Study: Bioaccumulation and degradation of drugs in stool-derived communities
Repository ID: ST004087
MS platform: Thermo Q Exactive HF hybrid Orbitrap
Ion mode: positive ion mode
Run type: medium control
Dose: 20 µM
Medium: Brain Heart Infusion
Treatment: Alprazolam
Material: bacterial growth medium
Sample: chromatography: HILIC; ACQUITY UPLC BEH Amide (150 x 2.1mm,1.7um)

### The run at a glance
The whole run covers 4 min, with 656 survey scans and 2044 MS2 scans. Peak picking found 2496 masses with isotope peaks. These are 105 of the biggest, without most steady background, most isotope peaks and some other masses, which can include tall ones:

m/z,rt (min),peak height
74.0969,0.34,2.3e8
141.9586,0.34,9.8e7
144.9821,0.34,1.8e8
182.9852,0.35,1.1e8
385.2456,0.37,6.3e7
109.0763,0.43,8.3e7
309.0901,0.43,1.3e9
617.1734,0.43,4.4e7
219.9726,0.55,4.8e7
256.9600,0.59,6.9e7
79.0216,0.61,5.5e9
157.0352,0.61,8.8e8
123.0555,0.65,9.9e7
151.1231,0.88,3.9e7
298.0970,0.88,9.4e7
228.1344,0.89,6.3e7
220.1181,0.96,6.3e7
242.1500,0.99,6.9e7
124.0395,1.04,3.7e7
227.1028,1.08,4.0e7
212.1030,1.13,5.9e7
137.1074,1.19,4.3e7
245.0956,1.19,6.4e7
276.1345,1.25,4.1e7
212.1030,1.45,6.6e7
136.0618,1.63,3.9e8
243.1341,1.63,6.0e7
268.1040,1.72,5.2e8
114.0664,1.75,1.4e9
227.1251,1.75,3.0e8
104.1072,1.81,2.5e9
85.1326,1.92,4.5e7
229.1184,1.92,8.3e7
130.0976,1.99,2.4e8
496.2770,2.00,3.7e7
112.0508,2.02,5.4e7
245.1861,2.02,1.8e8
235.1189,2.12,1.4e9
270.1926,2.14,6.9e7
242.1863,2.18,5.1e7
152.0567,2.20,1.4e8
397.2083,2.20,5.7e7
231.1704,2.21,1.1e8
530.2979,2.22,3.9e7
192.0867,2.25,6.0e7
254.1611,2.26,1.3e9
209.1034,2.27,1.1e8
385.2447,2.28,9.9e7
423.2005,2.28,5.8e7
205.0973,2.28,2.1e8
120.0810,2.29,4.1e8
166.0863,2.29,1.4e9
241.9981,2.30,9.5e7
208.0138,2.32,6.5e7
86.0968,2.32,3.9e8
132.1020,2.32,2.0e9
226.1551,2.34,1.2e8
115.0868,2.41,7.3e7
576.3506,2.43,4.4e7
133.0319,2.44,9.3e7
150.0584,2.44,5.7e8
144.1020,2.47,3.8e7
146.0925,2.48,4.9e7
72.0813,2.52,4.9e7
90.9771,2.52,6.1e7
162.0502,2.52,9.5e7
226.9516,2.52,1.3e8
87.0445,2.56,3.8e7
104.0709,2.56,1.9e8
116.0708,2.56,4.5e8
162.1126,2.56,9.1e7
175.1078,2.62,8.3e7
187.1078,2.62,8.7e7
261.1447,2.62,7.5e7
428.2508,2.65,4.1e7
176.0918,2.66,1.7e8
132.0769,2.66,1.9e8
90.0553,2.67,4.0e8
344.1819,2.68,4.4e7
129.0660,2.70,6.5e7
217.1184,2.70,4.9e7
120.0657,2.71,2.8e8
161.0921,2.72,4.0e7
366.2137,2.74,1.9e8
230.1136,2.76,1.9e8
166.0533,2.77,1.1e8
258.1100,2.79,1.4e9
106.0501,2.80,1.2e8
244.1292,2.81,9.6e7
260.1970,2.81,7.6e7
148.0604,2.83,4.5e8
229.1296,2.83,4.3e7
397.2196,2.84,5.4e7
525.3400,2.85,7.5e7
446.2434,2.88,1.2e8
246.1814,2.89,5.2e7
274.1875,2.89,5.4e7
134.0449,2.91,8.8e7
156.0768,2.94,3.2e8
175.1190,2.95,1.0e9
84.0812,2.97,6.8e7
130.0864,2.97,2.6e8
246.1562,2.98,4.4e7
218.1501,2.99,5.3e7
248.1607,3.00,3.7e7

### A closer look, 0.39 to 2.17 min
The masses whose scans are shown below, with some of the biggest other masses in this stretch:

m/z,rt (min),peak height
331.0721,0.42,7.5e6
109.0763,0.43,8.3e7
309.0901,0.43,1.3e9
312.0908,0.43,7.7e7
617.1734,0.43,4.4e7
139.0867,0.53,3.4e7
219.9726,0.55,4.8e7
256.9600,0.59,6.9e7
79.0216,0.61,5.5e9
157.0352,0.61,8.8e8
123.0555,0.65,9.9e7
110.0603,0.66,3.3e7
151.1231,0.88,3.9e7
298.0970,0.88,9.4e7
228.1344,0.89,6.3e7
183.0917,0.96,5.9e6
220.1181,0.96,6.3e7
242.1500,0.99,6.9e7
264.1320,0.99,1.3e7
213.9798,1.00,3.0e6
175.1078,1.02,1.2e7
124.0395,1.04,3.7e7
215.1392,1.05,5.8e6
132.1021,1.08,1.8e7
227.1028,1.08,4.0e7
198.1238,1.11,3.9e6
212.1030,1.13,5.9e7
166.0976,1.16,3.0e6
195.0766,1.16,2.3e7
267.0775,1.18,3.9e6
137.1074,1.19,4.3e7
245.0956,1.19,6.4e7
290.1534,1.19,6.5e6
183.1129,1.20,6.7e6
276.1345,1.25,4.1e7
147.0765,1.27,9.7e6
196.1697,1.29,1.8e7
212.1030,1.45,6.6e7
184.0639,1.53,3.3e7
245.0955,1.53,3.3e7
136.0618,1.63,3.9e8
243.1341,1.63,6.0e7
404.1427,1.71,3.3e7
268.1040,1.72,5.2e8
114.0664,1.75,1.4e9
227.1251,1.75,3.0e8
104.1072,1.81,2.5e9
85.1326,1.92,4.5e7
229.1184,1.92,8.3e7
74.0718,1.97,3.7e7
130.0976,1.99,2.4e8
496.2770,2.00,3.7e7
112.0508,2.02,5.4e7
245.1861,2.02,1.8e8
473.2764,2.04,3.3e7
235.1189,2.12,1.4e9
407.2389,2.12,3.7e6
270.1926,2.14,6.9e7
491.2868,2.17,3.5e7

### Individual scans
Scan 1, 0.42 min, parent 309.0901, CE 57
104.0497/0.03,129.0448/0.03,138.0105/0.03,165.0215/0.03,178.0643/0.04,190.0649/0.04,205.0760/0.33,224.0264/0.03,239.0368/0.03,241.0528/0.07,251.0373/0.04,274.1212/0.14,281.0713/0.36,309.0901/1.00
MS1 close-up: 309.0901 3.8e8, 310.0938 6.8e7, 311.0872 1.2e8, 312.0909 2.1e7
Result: Likely alprazolam, Cc1nnc2n1-c1ccc(Cl)cc1C(c1ccccc1)=NC2 (C17H13ClN4, [M+H]+).
Chance of each structure for C17H13ClN4 [M+H]+: alprazolam, Cc1nnc2n1-c1ccc(Cl)cc1C(c1ccccc1)=NC2 (71%) | Clc1ccc2c(c1)C(c1ccccc1)=NCC1=NN=CCN12 (12%) | other (17%)

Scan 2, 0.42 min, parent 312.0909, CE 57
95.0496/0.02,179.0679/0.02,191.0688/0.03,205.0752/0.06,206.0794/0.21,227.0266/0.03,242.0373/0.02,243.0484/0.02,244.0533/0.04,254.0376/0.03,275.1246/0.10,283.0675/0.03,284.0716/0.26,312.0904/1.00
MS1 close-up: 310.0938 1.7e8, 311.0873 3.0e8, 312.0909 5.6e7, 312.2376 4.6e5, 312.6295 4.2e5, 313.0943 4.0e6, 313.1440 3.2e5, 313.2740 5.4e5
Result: Fragments with one fitting formula: 95.0496 C6H7O+. Formula: undetermined. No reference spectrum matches.

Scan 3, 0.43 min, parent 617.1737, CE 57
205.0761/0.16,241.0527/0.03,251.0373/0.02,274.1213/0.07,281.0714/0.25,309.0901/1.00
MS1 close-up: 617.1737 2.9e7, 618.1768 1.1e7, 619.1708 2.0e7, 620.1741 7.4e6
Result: Elutes with scan 1, and the two masses fit one molecule, C17H13ClN4, as [M+H]+ there and [2M+H]+ here. [2M+H]+ of C17H13ClN4; best candidate, uncertain: alprazolam, Cc1nnc2n1-c1ccc(Cl)cc1C(c1ccccc1)=NC2. Class: Benzodiazepines. Another ion of the same compound would help confirm this.

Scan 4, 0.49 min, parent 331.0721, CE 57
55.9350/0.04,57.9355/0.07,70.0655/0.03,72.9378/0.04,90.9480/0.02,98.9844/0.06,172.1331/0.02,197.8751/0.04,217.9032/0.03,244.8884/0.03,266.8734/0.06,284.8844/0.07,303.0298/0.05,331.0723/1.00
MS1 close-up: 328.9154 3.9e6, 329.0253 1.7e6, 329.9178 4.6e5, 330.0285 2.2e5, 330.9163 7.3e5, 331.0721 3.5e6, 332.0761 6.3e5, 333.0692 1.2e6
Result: Appears at about the same time as scan 1, and the two masses fit one molecule, C17H13ClN4, as [M+H]+ there and [M+Na]+ here. That would make the ion C17H13ClN4Na+.

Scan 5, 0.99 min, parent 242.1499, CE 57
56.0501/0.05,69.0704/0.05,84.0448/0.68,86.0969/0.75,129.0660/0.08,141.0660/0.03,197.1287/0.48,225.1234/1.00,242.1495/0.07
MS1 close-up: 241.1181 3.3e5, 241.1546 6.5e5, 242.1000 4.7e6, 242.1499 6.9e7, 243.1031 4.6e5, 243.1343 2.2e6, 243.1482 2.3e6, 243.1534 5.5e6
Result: Mass differences fit NH3 to 225.1234, CH3NO to 197.1287. Tentatively CC(C)CC1NC(=O)C(CCC(N)=O)NC1=O or a related isomer (C11H19N3O3, [M+H]+).

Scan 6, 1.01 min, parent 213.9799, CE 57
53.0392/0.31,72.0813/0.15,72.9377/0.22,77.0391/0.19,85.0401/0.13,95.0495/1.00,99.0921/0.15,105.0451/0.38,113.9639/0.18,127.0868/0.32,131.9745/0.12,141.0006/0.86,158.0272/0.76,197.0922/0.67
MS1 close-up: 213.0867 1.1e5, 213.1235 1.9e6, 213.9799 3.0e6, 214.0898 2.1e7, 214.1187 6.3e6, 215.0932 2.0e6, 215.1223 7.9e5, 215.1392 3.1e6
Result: Formula: undetermined. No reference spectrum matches. The spectrum may be mixed.

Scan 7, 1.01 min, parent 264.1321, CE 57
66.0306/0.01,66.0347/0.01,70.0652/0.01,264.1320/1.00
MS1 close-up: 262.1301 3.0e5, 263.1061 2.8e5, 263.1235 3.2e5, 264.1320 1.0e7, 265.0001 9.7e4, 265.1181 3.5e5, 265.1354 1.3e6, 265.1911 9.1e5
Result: Comes out with scan 5, and the two masses fit one molecule, C11H19N3O3, as [M+H]+ there and [M+Na]+ here. Tentatively CC(C)CC1NC(=O)C(CCC(N)=O)NC1=O or a related isomer (C11H19N3O3, [M+Na]+). Class: Carboxylic acids and derivatives. Another ion of the same compound would help confirm this.

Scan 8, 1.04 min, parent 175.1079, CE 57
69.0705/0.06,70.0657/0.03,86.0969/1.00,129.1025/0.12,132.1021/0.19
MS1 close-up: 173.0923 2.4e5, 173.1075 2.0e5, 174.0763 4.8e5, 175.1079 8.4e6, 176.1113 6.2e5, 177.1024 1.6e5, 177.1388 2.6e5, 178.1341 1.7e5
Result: Mass differences fit HNCO to 132.1021, CH2O2 to 129.1025. Tentatively 2-(carbamoylamino)-3-methylpentanoic acid, CCC(C)C(NC(N)=O)C(=O)O or a related isomer (C7H14N2O3, [M+H]+). Class: Carboxylic acids and derivatives.
Chance of each structure for C7H14N2O3 [M+H]+: 2-(carbamoylamino)-3-methylpentanoic acid, CCC(C)C(NC(N)=O)C(=O)O (40%) | CC(C)CC(NC(N)=O)C(=O)O (4%) | other (56%)

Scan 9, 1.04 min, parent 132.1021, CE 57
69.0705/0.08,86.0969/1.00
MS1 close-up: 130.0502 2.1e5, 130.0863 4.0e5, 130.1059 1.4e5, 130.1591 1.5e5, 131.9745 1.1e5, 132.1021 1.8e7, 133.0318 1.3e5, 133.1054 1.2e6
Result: Mass differences fit CH2O2 to 86.0969. Ion formula C6H14NO2+; adduct and structure open. Class: Carboxylic acids and derivatives. Possibly formed in the source.

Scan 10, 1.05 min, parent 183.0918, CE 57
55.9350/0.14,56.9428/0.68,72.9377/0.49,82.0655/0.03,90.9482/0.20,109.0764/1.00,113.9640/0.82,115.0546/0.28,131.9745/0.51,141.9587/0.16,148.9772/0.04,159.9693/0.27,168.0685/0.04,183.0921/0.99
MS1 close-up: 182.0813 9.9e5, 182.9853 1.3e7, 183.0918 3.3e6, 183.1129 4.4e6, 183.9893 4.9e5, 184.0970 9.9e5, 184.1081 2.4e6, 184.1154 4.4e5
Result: Tentative composition C12H11N2+. Some main peaks are unassigned, so the spectrum may be mixed. The spectrum may be mixed.

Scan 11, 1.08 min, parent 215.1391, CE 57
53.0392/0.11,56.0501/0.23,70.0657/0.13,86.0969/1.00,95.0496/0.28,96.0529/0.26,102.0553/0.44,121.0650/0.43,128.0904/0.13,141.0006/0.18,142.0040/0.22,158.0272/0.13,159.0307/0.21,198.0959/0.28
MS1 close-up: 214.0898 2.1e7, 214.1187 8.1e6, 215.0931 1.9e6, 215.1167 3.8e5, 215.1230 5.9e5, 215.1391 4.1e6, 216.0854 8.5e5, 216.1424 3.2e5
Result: Mass differences fit C5H7NO3 to 86.0969. Likely formula C10H18N2O3 ([M+H]+, ion C10H19N2O3+).

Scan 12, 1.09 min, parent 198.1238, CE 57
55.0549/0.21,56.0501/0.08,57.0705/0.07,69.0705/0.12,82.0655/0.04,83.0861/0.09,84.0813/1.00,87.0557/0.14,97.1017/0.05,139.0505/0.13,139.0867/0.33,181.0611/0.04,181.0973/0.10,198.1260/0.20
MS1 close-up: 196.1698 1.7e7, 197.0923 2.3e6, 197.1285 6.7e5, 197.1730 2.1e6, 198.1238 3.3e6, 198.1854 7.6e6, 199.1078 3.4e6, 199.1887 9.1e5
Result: Tentative composition C9H16N3O2+. The spectrum may be mixed.

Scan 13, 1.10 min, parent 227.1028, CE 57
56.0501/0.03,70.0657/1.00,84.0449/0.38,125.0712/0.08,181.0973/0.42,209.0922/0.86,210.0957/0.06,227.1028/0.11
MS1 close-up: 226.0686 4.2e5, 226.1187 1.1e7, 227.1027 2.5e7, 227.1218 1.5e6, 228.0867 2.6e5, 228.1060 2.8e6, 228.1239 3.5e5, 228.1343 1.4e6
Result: Mass differences fit H2O to 209.0922, CH2O2 to 181.0973. Tentatively Cyclo(Pro-Glu), O=C(O)CCC1NC(=O)C2CCCN2C1=O or a related isomer (C10H14N2O4, [M+H]+). Class: Carboxylic acids and derivatives.

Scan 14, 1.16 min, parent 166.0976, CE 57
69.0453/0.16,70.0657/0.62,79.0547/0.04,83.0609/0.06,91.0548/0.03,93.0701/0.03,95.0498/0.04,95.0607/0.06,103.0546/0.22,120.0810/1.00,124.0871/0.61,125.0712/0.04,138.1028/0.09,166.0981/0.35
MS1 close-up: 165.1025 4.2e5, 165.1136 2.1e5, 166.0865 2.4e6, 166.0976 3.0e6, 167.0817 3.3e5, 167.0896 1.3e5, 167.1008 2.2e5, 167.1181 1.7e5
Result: Mass differences fit C2H2O to 124.0871. Ion formula C8H12N3O+; adduct and structure open.

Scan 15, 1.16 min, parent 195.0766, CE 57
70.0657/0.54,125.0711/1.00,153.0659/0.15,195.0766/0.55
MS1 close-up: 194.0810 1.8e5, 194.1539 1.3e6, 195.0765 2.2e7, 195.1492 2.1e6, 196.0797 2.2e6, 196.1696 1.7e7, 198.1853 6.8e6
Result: Mass differences fit C2H2O to 153.0659. Tentatively O=C(O)CC1NC(=O)C2CCCN2C1=O or a related isomer (C9H12N2O4, [M+H-H2O]+).

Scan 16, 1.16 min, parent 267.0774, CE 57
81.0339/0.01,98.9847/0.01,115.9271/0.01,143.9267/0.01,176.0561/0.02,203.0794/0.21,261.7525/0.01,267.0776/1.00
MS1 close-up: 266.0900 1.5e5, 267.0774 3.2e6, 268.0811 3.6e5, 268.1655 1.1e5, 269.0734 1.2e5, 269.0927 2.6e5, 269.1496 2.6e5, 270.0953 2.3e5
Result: Tentative composition C10H16N2NaO3S+.
Chance of each structure for C10H16N2O3S [M+Na]+: Cyclo(L-Pro-OMet), C[S+]([O-])CCC1NC(=O)C2CCCN2C1=O (37%) | other (63%)

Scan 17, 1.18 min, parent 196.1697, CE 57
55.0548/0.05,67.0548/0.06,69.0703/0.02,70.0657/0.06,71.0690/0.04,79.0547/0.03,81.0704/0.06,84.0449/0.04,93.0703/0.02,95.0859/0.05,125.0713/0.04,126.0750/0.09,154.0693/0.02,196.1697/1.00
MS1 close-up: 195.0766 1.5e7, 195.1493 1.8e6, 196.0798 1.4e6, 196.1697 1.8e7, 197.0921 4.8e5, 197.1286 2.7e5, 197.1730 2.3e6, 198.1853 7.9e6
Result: Ion formula C12H22NO+; adduct and structure open.

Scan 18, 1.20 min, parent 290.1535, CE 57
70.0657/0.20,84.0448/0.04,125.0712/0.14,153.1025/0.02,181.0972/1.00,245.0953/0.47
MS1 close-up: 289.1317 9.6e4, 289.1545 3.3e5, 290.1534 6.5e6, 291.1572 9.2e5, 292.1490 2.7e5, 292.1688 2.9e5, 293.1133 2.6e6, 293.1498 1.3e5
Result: Mass differences fit C2H7N to 245.0953. Tentative composition C12H24N3O3S+.

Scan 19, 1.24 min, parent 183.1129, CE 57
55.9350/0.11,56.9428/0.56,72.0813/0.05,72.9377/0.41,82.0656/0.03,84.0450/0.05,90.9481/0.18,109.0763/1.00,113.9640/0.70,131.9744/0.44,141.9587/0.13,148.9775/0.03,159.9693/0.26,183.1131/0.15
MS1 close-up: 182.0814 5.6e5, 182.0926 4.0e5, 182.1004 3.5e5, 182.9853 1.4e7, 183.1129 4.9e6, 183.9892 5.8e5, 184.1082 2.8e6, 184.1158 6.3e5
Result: Ion formula C9H15N2O2+; adduct and structure open. Possibly formed in the source. Some main peaks are unassigned, so the spectrum may be mixed. The spectrum may be mixed.

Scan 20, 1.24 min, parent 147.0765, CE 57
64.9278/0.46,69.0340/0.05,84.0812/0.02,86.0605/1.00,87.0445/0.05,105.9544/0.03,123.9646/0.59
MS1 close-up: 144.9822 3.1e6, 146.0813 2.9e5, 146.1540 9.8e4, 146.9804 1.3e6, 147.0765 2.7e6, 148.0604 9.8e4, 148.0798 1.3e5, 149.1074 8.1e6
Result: [M+H]+ of C5H10N2O3; best candidate, uncertain: 4-Ureido-butyric acid, NC(=O)NCCCC(=O)O. Some main peaks are unassigned, so the spectrum may be mixed.

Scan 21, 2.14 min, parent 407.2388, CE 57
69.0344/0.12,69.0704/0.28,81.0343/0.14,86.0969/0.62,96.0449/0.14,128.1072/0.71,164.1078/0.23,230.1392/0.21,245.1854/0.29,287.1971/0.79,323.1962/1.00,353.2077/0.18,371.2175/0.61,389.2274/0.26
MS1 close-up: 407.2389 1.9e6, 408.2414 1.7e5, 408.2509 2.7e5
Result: Mass differences fit 2 H2O to 371.2175, 3 H2O to 353.2077, C6H10O5 to 245.1854. Likely formula C18H34N2O8 ([M+H]+, ion C18H35N2O8+).

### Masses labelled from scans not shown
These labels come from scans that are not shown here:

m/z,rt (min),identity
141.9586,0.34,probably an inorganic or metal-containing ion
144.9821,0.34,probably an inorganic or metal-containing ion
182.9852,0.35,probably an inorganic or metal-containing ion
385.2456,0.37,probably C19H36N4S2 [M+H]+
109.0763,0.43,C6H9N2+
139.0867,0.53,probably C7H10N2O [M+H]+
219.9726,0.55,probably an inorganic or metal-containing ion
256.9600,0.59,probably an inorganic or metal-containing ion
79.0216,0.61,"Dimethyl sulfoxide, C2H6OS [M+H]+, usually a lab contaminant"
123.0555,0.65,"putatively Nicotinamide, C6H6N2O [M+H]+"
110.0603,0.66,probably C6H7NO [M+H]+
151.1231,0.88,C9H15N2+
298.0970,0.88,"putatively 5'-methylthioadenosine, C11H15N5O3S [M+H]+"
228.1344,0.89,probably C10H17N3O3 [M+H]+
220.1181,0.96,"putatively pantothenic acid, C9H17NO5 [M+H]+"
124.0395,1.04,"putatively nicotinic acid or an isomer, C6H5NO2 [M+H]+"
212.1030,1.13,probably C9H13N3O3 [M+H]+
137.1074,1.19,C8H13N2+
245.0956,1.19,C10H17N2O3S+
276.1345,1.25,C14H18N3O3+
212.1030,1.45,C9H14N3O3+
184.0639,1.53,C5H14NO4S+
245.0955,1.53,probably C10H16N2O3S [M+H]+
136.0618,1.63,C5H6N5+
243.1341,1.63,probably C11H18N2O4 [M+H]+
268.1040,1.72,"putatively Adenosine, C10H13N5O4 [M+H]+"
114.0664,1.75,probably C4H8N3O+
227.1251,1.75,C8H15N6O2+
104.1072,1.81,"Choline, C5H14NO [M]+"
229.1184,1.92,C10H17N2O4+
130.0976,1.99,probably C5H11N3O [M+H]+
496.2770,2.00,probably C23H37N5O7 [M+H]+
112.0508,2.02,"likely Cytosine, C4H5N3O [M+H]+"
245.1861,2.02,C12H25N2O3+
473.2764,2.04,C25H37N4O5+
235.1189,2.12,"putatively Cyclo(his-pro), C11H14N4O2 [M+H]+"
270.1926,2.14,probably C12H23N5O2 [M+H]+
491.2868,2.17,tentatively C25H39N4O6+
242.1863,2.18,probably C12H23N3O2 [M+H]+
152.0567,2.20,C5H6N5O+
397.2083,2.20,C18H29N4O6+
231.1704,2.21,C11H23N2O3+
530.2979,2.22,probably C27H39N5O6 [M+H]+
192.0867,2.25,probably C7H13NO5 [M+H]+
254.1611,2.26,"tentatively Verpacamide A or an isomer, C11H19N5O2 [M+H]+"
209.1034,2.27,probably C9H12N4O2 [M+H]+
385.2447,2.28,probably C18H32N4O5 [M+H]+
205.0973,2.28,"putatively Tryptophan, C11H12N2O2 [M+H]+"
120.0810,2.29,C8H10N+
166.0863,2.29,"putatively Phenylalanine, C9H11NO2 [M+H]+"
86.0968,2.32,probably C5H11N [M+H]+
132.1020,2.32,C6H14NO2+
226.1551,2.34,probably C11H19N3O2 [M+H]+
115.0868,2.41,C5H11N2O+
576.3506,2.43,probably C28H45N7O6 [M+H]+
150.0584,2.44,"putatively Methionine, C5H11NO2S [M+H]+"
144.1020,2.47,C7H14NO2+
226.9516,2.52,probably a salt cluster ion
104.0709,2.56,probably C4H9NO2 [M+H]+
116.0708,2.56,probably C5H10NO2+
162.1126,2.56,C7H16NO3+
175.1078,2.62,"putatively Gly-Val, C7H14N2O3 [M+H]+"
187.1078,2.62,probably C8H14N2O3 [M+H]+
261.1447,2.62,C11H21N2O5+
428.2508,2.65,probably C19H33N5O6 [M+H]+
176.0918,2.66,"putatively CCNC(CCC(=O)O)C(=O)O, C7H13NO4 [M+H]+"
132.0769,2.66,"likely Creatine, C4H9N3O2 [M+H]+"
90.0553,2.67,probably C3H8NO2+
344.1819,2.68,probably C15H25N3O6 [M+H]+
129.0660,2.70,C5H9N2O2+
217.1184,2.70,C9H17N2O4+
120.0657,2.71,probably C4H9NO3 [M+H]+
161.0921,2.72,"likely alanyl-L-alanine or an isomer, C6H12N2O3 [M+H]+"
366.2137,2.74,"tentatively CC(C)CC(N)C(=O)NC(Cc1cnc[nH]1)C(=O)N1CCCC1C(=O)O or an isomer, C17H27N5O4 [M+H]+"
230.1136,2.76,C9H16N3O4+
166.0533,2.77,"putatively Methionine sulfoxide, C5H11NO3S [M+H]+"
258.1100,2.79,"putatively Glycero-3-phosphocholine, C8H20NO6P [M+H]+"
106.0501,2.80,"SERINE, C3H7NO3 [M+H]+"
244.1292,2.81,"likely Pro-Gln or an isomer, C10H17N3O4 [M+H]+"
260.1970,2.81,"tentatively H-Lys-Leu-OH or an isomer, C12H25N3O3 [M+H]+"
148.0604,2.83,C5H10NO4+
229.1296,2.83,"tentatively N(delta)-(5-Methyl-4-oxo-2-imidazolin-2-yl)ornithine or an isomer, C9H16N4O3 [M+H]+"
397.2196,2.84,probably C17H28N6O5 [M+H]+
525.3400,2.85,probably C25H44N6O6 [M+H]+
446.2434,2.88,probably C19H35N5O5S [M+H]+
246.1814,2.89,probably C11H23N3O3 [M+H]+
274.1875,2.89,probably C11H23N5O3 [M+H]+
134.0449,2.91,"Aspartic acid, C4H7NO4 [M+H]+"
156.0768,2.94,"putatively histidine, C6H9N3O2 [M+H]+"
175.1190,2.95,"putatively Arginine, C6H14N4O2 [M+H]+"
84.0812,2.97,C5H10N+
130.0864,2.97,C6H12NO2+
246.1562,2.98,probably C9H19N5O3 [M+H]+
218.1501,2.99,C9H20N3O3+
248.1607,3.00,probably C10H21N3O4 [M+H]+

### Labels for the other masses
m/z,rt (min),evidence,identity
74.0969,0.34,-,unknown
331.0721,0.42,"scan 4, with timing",probably [M+Na]+ of the molecule that gives 309.0901 (likely alprazolam)
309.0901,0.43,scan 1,"likely alprazolam, C17H13ClN4 [M+H]+"
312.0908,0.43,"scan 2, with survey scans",probably an isotope peak of 309.0901
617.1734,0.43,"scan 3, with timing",probably [2M+H]+ of the molecule that gives 309.0901 (likely alprazolam)
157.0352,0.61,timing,"probably [2M+H]+ of the molecule that gives 79.0216 (Dimethyl sulfoxide), usually a lab contaminant"
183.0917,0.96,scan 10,tentatively C12H11N2+ (the spectrum may be mixed)
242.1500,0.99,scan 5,"tentatively CC(C)CC1NC(=O)C(CCC(N)=O)NC1=O or an isomer, C11H19N3O3 [M+H]+"
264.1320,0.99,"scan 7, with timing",probably [M+Na]+ of the molecule that gives 242.1500 (tentatively CC(C)CC1NC(=O)C(CCC(N)=O)NC1=O or an isomer)
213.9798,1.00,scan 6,unknown
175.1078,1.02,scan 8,"tentatively 2-(carbamoylamino)-3-methylpentanoic acid or an isomer, C7H14N2O3 [M+H]+"
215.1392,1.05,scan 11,probably C10H18N2O3 [M+H]+
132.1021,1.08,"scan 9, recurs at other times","C6H14NO2+ (perhaps background, or a peak's tail)"
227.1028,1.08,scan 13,"tentatively Cyclo(Pro-Glu) or an isomer, C10H14N2O4 [M+H]+"
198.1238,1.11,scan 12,tentatively C9H16N3O2+ (the spectrum may be mixed)
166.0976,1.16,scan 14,C8H12N3O+
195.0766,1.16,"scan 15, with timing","tentatively O=C(O)CC1NC(=O)C2CCCN2C1=O or an isomer, C9H12N2O4 [M+H-H2O]+, though it may just be [M+H-NH3]+ of the molecule that gives 212.1030 (C9H13N3O3)"
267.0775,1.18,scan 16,tentatively C10H16N2NaO3S+
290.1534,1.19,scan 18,tentatively C12H24N3O3S+
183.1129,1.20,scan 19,probably C9H15N2O2+ (the spectrum may be mixed)
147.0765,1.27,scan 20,"tentatively 4-Ureido-butyric acid, C5H10N2O3 [M+H]+ (the spectrum may be mixed)"
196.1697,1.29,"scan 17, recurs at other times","C12H22NO+ (perhaps background, or a peak's tail)"
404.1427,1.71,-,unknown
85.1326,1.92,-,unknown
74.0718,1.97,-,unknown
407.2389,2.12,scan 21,probably C18H34N2O8 [M+H]+
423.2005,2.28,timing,probably [M+K]+ of the molecule that gives 385.2447 (C18H32N4O5)
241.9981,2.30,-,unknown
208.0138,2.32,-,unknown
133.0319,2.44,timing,probably [M+H-NH3]+ of the molecule that gives 150.0584 (putatively Methionine)
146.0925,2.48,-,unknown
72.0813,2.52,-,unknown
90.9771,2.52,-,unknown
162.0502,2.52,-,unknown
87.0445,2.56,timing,probably [M+H-NH3]+ of the molecule that gives 104.0709 (C4H9NO2)

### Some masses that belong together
- At 0.43 min, 3 masses probably come from one molecule, likely alprazolam (C17H13ClN4): 309.0901 [M+H]+, 331.0721 [M+Na]+ and 617.1734 [2M+H]+.
- At 0.61 min, 2 masses probably come from one molecule, Dimethyl sulfoxide (C2H6OS), usually a lab contaminant: 79.0216 [M+H]+ and 157.0352 [2M+H]+.
- At 0.99 min, 2 masses probably come from one molecule, tentatively CC(C)CC1NC(=O)C(CCC(N)=O)NC1=O or an isomer (C11H19N3O3): 242.1500 [M+H]+ and 264.1320 [M+Na]+.
- At 2.28 min, 2 masses probably come from one molecule, C18H32N4O5: 385.2447 [M+H]+ and 423.2005 [M+K]+.
- At 2.44 min, 2 masses probably come from one molecule, putatively Methionine (C5H11NO2S): 150.0584 [M+H]+ and 133.0319 [M+H-NH3]+.
- At 2.56 min, 2 masses probably come from one molecule, C4H9NO2: 104.0709 [M+H]+ and 87.0445 [M+H-NH3]+.